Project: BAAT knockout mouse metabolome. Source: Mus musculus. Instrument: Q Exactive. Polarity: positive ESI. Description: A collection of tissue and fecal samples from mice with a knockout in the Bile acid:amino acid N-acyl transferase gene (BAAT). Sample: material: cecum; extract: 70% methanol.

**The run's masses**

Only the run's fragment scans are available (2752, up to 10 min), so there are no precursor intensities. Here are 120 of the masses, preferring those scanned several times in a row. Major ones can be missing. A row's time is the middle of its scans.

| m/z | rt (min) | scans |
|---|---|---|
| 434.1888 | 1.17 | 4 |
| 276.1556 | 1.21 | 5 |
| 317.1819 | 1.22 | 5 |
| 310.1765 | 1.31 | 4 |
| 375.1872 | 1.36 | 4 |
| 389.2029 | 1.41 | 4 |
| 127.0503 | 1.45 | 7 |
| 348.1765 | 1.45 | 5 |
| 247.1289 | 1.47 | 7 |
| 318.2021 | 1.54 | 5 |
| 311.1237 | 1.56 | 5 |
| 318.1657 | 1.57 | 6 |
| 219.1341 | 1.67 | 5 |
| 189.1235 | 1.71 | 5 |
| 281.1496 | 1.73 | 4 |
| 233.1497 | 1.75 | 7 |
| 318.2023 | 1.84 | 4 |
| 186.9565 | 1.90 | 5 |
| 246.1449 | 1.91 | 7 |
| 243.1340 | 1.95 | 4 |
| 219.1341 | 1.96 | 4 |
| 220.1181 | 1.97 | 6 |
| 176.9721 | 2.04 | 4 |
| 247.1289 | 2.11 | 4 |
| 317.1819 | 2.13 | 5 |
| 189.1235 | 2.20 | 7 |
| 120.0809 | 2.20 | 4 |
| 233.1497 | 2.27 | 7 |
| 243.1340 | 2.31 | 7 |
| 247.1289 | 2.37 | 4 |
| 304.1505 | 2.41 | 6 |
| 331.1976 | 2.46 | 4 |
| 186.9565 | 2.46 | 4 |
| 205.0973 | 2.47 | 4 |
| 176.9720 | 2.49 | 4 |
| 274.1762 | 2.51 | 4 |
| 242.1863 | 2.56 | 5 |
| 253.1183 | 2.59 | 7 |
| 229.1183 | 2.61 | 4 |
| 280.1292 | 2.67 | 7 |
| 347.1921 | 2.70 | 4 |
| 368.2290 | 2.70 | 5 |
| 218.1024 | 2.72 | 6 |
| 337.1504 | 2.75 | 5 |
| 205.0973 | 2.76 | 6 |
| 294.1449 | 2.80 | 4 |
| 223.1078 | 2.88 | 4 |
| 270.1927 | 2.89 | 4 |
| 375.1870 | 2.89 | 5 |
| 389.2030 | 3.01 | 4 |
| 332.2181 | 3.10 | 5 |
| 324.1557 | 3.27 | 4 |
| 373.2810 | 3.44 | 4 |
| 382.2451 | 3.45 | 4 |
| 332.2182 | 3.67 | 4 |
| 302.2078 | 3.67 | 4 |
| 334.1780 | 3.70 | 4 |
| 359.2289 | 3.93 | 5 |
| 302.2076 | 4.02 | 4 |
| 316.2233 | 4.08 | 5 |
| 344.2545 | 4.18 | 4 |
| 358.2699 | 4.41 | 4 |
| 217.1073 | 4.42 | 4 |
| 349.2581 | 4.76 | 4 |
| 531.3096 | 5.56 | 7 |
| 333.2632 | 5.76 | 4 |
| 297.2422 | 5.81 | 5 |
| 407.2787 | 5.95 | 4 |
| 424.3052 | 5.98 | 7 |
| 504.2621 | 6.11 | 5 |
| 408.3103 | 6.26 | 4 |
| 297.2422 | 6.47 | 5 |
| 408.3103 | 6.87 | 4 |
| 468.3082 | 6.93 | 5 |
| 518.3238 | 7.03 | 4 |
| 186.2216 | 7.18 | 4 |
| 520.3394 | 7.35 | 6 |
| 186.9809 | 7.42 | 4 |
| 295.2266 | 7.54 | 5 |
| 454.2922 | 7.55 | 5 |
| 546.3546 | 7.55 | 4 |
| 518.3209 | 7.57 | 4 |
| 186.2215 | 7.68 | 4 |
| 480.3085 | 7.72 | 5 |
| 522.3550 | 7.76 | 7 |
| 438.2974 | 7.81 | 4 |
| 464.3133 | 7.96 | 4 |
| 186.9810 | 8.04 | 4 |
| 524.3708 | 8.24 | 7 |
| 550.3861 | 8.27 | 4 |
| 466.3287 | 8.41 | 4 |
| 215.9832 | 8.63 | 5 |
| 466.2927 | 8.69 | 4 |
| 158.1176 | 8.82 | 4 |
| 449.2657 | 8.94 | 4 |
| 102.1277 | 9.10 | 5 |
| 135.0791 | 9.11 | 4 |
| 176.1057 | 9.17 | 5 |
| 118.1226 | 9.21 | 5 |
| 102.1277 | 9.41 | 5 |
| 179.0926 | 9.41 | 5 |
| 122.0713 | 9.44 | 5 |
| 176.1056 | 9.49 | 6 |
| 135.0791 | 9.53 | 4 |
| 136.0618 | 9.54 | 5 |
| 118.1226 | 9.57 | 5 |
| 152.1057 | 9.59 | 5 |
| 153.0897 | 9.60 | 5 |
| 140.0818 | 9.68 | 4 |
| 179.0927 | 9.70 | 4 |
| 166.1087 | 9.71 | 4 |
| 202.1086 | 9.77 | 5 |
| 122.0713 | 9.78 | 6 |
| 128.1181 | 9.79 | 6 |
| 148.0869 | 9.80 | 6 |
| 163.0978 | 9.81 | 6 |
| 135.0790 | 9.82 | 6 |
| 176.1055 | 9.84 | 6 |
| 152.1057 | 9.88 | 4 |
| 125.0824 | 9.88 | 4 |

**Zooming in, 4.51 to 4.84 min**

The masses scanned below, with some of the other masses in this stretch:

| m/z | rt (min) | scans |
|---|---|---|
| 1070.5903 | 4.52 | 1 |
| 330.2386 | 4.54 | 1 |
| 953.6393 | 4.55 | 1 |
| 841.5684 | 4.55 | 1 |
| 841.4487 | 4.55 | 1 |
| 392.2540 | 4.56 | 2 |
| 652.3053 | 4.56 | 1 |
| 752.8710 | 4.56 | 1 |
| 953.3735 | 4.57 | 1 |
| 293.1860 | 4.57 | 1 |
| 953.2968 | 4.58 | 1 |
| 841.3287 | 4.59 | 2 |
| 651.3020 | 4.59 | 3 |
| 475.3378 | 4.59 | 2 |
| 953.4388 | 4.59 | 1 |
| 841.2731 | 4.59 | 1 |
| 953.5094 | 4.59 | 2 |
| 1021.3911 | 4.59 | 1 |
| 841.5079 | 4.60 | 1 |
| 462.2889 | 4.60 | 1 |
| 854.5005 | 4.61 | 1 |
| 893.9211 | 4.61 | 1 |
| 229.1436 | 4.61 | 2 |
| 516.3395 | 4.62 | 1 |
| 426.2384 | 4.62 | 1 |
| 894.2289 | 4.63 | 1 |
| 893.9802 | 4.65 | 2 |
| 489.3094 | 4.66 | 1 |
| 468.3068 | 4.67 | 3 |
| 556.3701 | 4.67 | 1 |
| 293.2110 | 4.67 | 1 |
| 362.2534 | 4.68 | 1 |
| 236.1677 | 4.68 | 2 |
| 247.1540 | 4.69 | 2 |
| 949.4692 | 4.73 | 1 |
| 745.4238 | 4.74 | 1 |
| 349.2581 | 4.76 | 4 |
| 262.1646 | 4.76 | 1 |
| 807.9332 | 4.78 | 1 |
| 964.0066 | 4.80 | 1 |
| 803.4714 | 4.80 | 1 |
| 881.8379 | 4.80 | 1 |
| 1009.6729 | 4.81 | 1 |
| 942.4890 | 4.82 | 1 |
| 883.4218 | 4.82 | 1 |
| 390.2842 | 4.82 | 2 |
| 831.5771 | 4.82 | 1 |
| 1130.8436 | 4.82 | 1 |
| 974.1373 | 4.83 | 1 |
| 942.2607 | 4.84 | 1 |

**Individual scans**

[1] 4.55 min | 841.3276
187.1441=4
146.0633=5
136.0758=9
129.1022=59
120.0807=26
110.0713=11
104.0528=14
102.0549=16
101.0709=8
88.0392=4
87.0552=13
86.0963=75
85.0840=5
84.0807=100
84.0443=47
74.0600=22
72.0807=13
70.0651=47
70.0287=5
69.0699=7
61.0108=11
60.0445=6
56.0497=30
Fragments with one fitting formula: 136.0758 C8H10NO+, 129.1022 C6H13N2O+, 120.0807 C8H10N+, 110.0713 C5H8N3+, 102.0549 C4H8NO2+, 101.0709 C4H9N2O+, 87.0552 C3H7N2O+, 86.0963 C5H12N+, 84.0807 C5H10N+, 84.0443 C4H6NO+, 74.0600 C3H8NO+, 72.0807 C4H10N+, 70.0651 C4H8N+, 69.0699 C5H9+, 60.0445 C2H6NO+, 56.0497 C3H6N+.

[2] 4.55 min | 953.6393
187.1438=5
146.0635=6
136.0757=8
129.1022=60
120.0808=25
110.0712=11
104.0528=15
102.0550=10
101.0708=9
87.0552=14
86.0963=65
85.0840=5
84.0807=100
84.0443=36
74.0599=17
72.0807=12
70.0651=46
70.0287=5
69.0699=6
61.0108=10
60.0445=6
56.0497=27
Fragments with one fitting formula: 136.0757 C8H10NO+, 129.1022 C6H13N2O+, 120.0808 C8H10N+, 110.0712 C5H8N3+, 102.0550 C4H8NO2+, 101.0708 C4H9N2O+, 87.0552 C3H7N2O+, 86.0963 C5H12N+, 84.0807 C5H10N+, 84.0443 C4H6NO+, 74.0599 C3H8NO+, 72.0807 C4H10N+, 70.0651 C4H8N+, 70.0287 C3H4NO+, 69.0699 C5H9+, 60.0445 C2H6NO+, 56.0497 C3H6N+.

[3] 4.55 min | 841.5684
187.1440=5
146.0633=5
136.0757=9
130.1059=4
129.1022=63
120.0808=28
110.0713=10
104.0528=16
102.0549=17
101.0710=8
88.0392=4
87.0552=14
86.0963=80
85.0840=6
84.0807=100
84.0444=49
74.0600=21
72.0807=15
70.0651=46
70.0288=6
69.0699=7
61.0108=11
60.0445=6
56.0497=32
Fragments with one fitting formula: 136.0757 C8H10NO+, 129.1022 C6H13N2O+, 120.0808 C8H10N+, 110.0713 C5H8N3+, 102.0549 C4H8NO2+, 101.0710 C4H9N2O+, 87.0552 C3H7N2O+, 86.0963 C5H12N+, 84.0807 C5H10N+, 84.0444 C4H6NO+, 74.0600 C3H8NO+, 72.0807 C4H10N+, 70.0651 C4H8N+, 70.0288 C3H4NO+, 69.0699 C5H9+, 60.0445 C2H6NO+, 56.0497 C3H6N+.

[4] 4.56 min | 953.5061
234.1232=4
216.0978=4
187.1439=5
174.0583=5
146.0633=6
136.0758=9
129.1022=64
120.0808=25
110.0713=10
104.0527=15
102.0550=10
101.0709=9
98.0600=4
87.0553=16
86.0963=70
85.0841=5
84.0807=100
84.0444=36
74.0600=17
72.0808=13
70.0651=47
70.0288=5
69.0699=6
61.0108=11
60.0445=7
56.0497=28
Fragments with one fitting formula: 136.0758 C8H10NO+, 129.1022 C6H13N2O+, 120.0808 C8H10N+, 110.0713 C5H8N3+, 102.0550 C4H8NO2+, 101.0709 C4H9N2O+, 87.0553 C3H7N2O+, 86.0963 C5H12N+, 84.0807 C5H10N+, 84.0444 C4H6NO+, 74.0600 C3H8NO+, 72.0808 C4H10N+, 70.0651 C4H8N+, 69.0699 C5H9+, 60.0445 C2H6NO+, 56.0497 C3H6N+.

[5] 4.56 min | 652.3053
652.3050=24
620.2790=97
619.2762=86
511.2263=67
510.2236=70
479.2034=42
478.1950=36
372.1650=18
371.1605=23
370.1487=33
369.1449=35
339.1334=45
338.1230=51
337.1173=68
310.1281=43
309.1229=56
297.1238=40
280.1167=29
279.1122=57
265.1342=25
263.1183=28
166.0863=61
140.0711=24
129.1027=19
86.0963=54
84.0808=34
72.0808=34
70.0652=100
Ion C34H43N4O9+, likely [M+H]+ of C34H42N4O9; structure open. The selected precursor is its M+1 isotope peak.

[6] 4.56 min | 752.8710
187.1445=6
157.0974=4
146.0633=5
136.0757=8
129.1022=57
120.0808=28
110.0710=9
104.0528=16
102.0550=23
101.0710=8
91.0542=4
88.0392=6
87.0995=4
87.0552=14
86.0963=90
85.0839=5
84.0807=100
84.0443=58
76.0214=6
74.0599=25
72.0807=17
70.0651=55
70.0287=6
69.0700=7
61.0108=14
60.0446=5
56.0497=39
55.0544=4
Fragments with one fitting formula: 136.0757 C8H10NO+, 129.1022 C6H13N2O+, 120.0808 C8H10N+, 110.0710 C5H8N3+, 102.0550 C4H8NO2+, 101.0710 C4H9N2O+, 88.0392 C3H6NO2+, 87.0552 C3H7N2O+, 86.0963 C5H12N+, 84.0807 C5H10N+, 84.0443 C4H6NO+, 74.0599 C3H8NO+, 72.0807 C4H10N+, 70.0651 C4H8N+, 70.0287 C3H4NO+, 69.0700 C5H9+, 60.0446 C2H6NO+, 56.0497 C3H6N+.

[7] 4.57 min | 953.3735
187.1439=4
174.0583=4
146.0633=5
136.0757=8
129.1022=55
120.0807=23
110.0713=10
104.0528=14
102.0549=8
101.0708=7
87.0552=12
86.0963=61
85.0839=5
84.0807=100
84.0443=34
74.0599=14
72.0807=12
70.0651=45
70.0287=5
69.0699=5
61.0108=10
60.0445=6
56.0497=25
Fragments with one fitting formula: 136.0757 C8H10NO+, 129.1022 C6H13N2O+, 120.0807 C8H10N+, 110.0713 C5H8N3+, 102.0549 C4H8NO2+, 101.0708 C4H9N2O+, 87.0552 C3H7N2O+, 86.0963 C5H12N+, 84.0807 C5H10N+, 84.0443 C4H6NO+, 74.0599 C3H8NO+, 72.0807 C4H10N+, 70.0651 C4H8N+, 69.0699 C5H9+, 60.0445 C2H6NO+, 56.0497 C3H6N+.

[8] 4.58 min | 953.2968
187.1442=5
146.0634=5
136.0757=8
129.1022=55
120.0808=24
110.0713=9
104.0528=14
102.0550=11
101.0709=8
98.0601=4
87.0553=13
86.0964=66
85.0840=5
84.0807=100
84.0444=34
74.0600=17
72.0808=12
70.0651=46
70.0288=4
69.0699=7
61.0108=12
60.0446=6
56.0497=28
Fragments with one fitting formula: 136.0757 C8H10NO+, 129.1022 C6H13N2O+, 120.0808 C8H10N+, 110.0713 C5H8N3+, 102.0550 C4H8NO2+, 101.0709 C4H9N2O+, 87.0553 C3H7N2O+, 86.0964 C5H12N+, 84.0807 C5H10N+, 84.0444 C4H6NO+, 74.0600 C3H8NO+, 72.0808 C4H10N+, 70.0651 C4H8N+, 69.0699 C5H9+, 60.0446 C2H6NO+, 56.0497 C3H6N+.

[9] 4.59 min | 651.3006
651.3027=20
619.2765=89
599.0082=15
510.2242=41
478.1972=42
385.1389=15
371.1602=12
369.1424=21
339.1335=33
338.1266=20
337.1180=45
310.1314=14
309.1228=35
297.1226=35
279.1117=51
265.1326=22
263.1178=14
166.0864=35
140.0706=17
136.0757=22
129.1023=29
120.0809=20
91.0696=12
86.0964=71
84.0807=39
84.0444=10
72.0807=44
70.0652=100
Ion C34H43N4O9+, likely [M+H]+ of C34H42N4O9; structure open.
Assigned peaks: m/z 651.3027 C34H43N4O9+ (precursor) | m/z 619.2765 C33H39N4O8+ loss of CH4O | m/z 510.2242 C27H32N3O7+ loss of C7H11NO2 | m/z 478.1972 C26H28N3O6+ loss of C8H15NO3 | m/z 385.1389 C20H21N2O6+ | m/z 371.1602 C20H23N2O5+ | m/z 369.1424 C17H23NO8+• | m/z 339.1335 C19H19N2O4+ | m/z 338.1266 C19H18N2O4+• | m/z 337.1180 C19H17N2O4+ | m/z 310.1314 C18H18N2O3+• | m/z 309.1228 C18H17N2O3+ | m/z 297.1226 C17H17N2O3+ | m/z 279.1117 C17H15N2O2+ | m/z 265.1326 C17H17N2O+ | m/z 263.1178 C17H15N2O+ | m/z 166.0864 C9H12NO2+ | m/z 140.0706 C7H10NO2+ | m/z 136.0757 C8H10NO+ | m/z 129.1023 C6H13N2O+ | m/z 120.0809 C8H10N+ | m/z 86.0964 C5H12N+ | m/z 84.0807 C5H10N+ | m/z 84.0444 C4H6NO+ | m/z 72.0807 C4H10N+ | m/z 70.0652 C4H8N+

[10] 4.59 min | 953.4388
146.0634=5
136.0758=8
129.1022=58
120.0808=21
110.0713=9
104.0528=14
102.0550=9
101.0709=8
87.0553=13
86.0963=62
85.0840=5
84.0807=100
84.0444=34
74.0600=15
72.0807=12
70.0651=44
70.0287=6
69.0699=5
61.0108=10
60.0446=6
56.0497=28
Fragments with one fitting formula: 136.0758 C8H10NO+, 129.1022 C6H13N2O+, 120.0808 C8H10N+, 110.0713 C5H8N3+, 102.0550 C4H8NO2+, 101.0709 C4H9N2O+, 87.0553 C3H7N2O+, 86.0963 C5H12N+, 84.0807 C5H10N+, 84.0444 C4H6NO+, 74.0600 C3H8NO+, 72.0807 C4H10N+, 70.0651 C4H8N+, 70.0287 C3H4NO+, 69.0699 C5H9+, 60.0446 C2H6NO+, 56.0497 C3H6N+.

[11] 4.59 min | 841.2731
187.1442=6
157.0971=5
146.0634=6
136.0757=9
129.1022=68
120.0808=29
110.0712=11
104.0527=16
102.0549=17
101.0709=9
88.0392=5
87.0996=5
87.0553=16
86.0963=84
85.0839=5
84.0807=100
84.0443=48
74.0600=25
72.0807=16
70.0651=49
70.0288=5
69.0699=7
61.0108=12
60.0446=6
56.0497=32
Fragments with one fitting formula: 157.0971 C7H13N2O2+, 136.0757 C8H10NO+, 129.1022 C6H13N2O+, 120.0808 C8H10N+, 110.0712 C5H8N3+, 102.0549 C4H8NO2+, 101.0709 C4H9N2O+, 88.0392 C3H6NO2+, 87.0553 C3H7N2O+, 86.0963 C5H12N+, 84.0807 C5H10N+, 84.0443 C4H6NO+, 74.0600 C3H8NO+, 72.0807 C4H10N+, 70.0651 C4H8N+, 70.0288 C3H4NO+, 69.0699 C5H9+, 60.0446 C2H6NO+, 56.0497 C3H6N+.

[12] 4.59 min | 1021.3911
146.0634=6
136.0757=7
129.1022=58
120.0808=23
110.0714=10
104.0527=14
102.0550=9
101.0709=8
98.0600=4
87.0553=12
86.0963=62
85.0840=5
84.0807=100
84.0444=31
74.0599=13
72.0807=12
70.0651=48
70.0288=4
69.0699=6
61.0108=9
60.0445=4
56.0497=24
Fragments with one fitting formula: 136.0757 C8H10NO+, 129.1022 C6H13N2O+, 120.0808 C8H10N+, 110.0714 C5H8N3+, 102.0550 C4H8NO2+, 101.0709 C4H9N2O+, 87.0553 C3H7N2O+, 86.0963 C5H12N+, 84.0807 C5H10N+, 84.0444 C4H6NO+, 74.0599 C3H8NO+, 72.0807 C4H10N+, 70.0651 C4H8N+, 69.0699 C5H9+, 56.0497 C3H6N+.

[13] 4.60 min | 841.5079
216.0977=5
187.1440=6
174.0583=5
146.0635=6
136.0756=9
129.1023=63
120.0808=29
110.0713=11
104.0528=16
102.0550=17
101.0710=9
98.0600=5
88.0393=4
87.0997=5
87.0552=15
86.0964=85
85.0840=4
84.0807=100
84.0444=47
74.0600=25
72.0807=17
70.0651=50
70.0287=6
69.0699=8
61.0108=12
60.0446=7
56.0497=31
Fragments with one fitting formula: 136.0756 C8H10NO+, 129.1023 C6H13N2O+, 120.0808 C8H10N+, 110.0713 C5H8N3+, 102.0550 C4H8NO2+, 101.0710 C4H9N2O+, 87.0552 C3H7N2O+, 86.0964 C5H12N+, 84.0807 C5H10N+, 84.0444 C4H6NO+, 74.0600 C3H8NO+, 72.0807 C4H10N+, 70.0651 C4H8N+, 70.0287 C3H4NO+, 69.0699 C5H9+, 60.0446 C2H6NO+, 56.0497 C3H6N+.

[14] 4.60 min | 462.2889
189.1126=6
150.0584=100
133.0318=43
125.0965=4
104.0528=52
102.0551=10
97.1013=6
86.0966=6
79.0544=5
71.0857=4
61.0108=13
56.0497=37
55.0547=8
Tentative composition C23H44NO6S+.
Assigned peaks: m/z 189.1126 C9H17O4+ | m/z 150.0584 C5H12NO2S+ | m/z 133.0318 C5H9O2S+ | m/z 125.0965 C8H13O+ | m/z 104.0528 C4H10NS+ | m/z 102.0551 C4H8NO2+ | m/z 97.1013 C7H13+ | m/z 86.0966 C5H12N+ | m/z 79.0544 C6H7+ | m/z 71.0857 C5H11+ | m/z 61.0108 C2H5S+ | m/z 56.0497 C3H6N+ | m/z 55.0547 C4H7+

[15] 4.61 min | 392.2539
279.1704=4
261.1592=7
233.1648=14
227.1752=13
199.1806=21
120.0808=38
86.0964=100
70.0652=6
Tentatively Leu-Leu-Phe, CC(C)CC(N)C(=O)NC(CC(C)C)C(=O)NC(Cc1ccccc1)C(=O)O or a related isomer (C21H33N3O4, [M+H]+). Class: Polypeptides.
Structure candidates for C21H33N3O4 [M+H]+, most likely first: Leu-Leu-Phe, CC(C)CC(N)C(=O)NC(CC(C)C)C(=O)NC(Cc1ccccc1)C(=O)O: 0.21 | Ile-Leu-Phe, CCC(C)C(N)C(=O)NC(CC(C)C)C(=O)NC(Cc1ccccc1)C(=O)O: 0.05 | Leu-Ile-Phe, CCC(C)C(NC(=O)C(N)CC(C)C)C(=O)NC(Cc1ccccc1)C(=O)O: 0.05 | Ile-Ile-Phe, CCC(C)C(N)C(=O)NC(C(=O)NC(Cc1ccccc1)C(=O)O)C(C)CC: 0.04 | not listed: 0.65
Assigned peaks: m/z 279.1704 C15H23N2O3+ loss of C6H11NO | m/z 261.1592 C15H21N2O2+ loss of C6H13NO2 | m/z 233.1648 C14H21N2O+ loss of C7H13NO3 | m/z 227.1752 C12H23N2O2+ loss of C9H11NO2 | m/z 199.1806 C11H23N2O+ loss of C10H11NO3 | m/z 120.0808 C8H10N+ | m/z 86.0964 C5H12N+ | m/z 70.0652 C4H8N+

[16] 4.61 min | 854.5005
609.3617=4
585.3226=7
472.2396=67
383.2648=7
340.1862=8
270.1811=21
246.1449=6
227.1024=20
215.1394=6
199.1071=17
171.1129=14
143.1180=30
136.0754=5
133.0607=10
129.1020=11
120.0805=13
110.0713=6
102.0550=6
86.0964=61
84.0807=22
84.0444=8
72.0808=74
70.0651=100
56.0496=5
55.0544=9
Ion C39H68N9O12+, likely [M+H]+ of C39H67N9O12; structure open. Class: Carboxylic acids and derivatives.
Assigned peaks: m/z 340.1862 C16H26N3O5+ | m/z 270.1811 C13H24N3O3+ | m/z 246.1449 C10H20N3O4+ | m/z 227.1024 C10H15N2O4+ | m/z 215.1394 C10H19N2O3+ | m/z 199.1071 C9H15N2O3+ | m/z 171.1129 C8H15N2O2+ | m/z 143.1180 C7H15N2O+ | m/z 136.0754 C8H10NO+ | m/z 133.0607 C4H9N2O3+ | m/z 129.1020 C6H13N2O+ | m/z 120.0805 C8H10N+ | m/z 110.0713 C5H8N3+ | m/z 102.0550 C4H8NO2+ | m/z 86.0964 C5H12N+ | m/z 84.0807 C5H10N+ | m/z 84.0444 C4H6NO+ | m/z 72.0808 C4H10N+ | m/z 70.0651 C4H8N+ | m/z 56.0496 C3H6N+ | m/z 55.0544 C4H7+

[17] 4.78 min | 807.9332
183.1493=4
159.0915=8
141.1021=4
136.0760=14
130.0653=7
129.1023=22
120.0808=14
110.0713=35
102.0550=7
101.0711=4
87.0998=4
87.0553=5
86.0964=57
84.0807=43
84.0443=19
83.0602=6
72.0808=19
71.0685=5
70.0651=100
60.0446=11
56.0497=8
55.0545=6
Fragments with one fitting formula: 159.0915 C10H11N2+, 136.0760 C8H10NO+, 130.0653 C9H8N+, 129.1023 C6H13N2O+, 120.0808 C8H10N+, 110.0713 C5H8N3+, 102.0550 C4H8NO2+, 87.0553 C3H7N2O+, 86.0964 C5H12N+, 84.0807 C5H10N+, 84.0443 C4H6NO+, 83.0602 C4H7N2+, 72.0808 C4H10N+, 70.0651 C4H8N+, 60.0446 C2H6NO+, 56.0497 C3H6N+, 55.0545 C4H7+.

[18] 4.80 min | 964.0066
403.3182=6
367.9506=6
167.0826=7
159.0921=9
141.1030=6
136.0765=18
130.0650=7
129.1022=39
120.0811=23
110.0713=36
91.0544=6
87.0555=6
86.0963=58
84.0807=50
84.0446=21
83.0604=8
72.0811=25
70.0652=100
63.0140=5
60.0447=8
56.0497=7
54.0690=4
Fragments with one fitting formula: 159.0921 C10H11N2+, 130.0650 C9H8N+, 129.1022 C6H13N2O+, 120.0811 C8H10N+, 110.0713 C5H8N3+, 91.0544 C7H7+, 87.0555 C3H7N2O+, 86.0963 C5H12N+, 84.0807 C5H10N+, 84.0446 C4H6NO+, 83.0604 C4H7N2+, 72.0811 C4H10N+, 70.0652 C4H8N+, 60.0447 C2H6NO+, 56.0497 C3H6N+.

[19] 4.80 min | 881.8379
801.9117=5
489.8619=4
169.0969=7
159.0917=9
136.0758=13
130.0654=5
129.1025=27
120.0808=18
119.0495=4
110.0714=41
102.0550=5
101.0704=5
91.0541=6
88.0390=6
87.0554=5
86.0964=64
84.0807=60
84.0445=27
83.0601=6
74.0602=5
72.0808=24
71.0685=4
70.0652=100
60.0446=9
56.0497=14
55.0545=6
Fragments with one fitting formula: 169.0969 C8H13N2O2+, 159.0917 C10H11N2+, 136.0758 C8H10NO+, 129.1025 C6H13N2O+, 120.0808 C8H10N+, 110.0714 C5H8N3+, 91.0541 C7H7+, 88.0390 C3H6NO2+, 86.0964 C5H12N+, 84.0807 C5H10N+, 84.0445 C4H6NO+, 83.0601 C4H7N2+, 72.0808 C4H10N+, 70.0652 C4H8N+, 60.0446 C2H6NO+, 56.0497 C3H6N+, 55.0545 C4H7+.

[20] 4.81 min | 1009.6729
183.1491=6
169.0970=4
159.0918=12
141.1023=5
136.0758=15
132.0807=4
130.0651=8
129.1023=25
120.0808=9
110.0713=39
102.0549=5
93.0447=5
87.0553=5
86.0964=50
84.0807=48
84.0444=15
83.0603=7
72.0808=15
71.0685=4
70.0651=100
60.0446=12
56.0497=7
Fragments with one fitting formula: 159.0918 C10H11N2+, 136.0758 C8H10NO+, 130.0651 C9H8N+, 129.1023 C6H13N2O+, 120.0808 C8H10N+, 110.0713 C5H8N3+, 86.0964 C5H12N+, 84.0807 C5H10N+, 84.0444 C4H6NO+, 83.0603 C4H7N2+, 72.0808 C4H10N+, 70.0651 C4H8N+, 60.0446 C2H6NO+, 56.0497 C3H6N+.

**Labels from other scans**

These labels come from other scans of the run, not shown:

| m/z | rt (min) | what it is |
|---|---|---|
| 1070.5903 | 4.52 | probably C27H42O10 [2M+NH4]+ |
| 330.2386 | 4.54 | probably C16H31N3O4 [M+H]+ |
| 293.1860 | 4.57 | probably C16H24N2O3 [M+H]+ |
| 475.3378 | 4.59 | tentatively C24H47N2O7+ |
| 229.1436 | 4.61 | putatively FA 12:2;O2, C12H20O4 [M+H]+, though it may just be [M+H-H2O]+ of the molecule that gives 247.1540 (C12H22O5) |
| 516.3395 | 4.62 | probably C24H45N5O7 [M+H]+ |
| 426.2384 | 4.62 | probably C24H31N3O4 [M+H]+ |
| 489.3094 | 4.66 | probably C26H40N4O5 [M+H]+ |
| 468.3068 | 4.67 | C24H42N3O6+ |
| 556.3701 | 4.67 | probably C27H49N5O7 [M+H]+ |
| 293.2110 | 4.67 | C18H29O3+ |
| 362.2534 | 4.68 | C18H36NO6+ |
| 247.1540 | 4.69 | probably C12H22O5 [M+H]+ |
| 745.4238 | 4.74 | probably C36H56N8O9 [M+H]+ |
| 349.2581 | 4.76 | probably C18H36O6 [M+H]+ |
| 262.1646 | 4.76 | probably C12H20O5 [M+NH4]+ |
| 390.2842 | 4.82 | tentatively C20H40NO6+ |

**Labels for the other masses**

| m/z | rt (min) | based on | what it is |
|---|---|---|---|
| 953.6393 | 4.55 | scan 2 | not assigned |
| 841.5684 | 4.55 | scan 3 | not assigned |
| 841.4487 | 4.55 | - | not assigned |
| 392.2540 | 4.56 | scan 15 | tentatively Leu-Leu-Phe or an isomer, C21H33N3O4 [M+H]+ |
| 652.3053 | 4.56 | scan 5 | perhaps an isotope peak of C34H43N4O9+ |
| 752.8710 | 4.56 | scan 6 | not assigned |
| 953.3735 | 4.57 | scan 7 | not assigned |
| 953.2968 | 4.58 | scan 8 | not assigned |
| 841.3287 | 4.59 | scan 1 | not assigned |
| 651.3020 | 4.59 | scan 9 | probably C34H42N4O9 [M+H]+ |
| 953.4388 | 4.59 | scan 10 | not assigned |
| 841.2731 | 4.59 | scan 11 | not assigned |
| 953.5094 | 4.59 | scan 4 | not assigned |
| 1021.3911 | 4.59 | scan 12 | not assigned |
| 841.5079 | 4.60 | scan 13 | not assigned |
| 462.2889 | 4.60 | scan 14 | tentatively C23H44NO6S+ |
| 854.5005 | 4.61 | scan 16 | probably C39H67N9O12 [M+H]+ |
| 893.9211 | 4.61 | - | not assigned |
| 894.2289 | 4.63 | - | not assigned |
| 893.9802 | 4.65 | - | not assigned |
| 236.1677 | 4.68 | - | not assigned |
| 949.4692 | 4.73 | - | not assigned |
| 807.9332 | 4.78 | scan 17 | not assigned |
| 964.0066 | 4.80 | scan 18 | not assigned |
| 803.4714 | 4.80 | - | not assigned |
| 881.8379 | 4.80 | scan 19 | not assigned |
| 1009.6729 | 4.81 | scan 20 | not assigned |
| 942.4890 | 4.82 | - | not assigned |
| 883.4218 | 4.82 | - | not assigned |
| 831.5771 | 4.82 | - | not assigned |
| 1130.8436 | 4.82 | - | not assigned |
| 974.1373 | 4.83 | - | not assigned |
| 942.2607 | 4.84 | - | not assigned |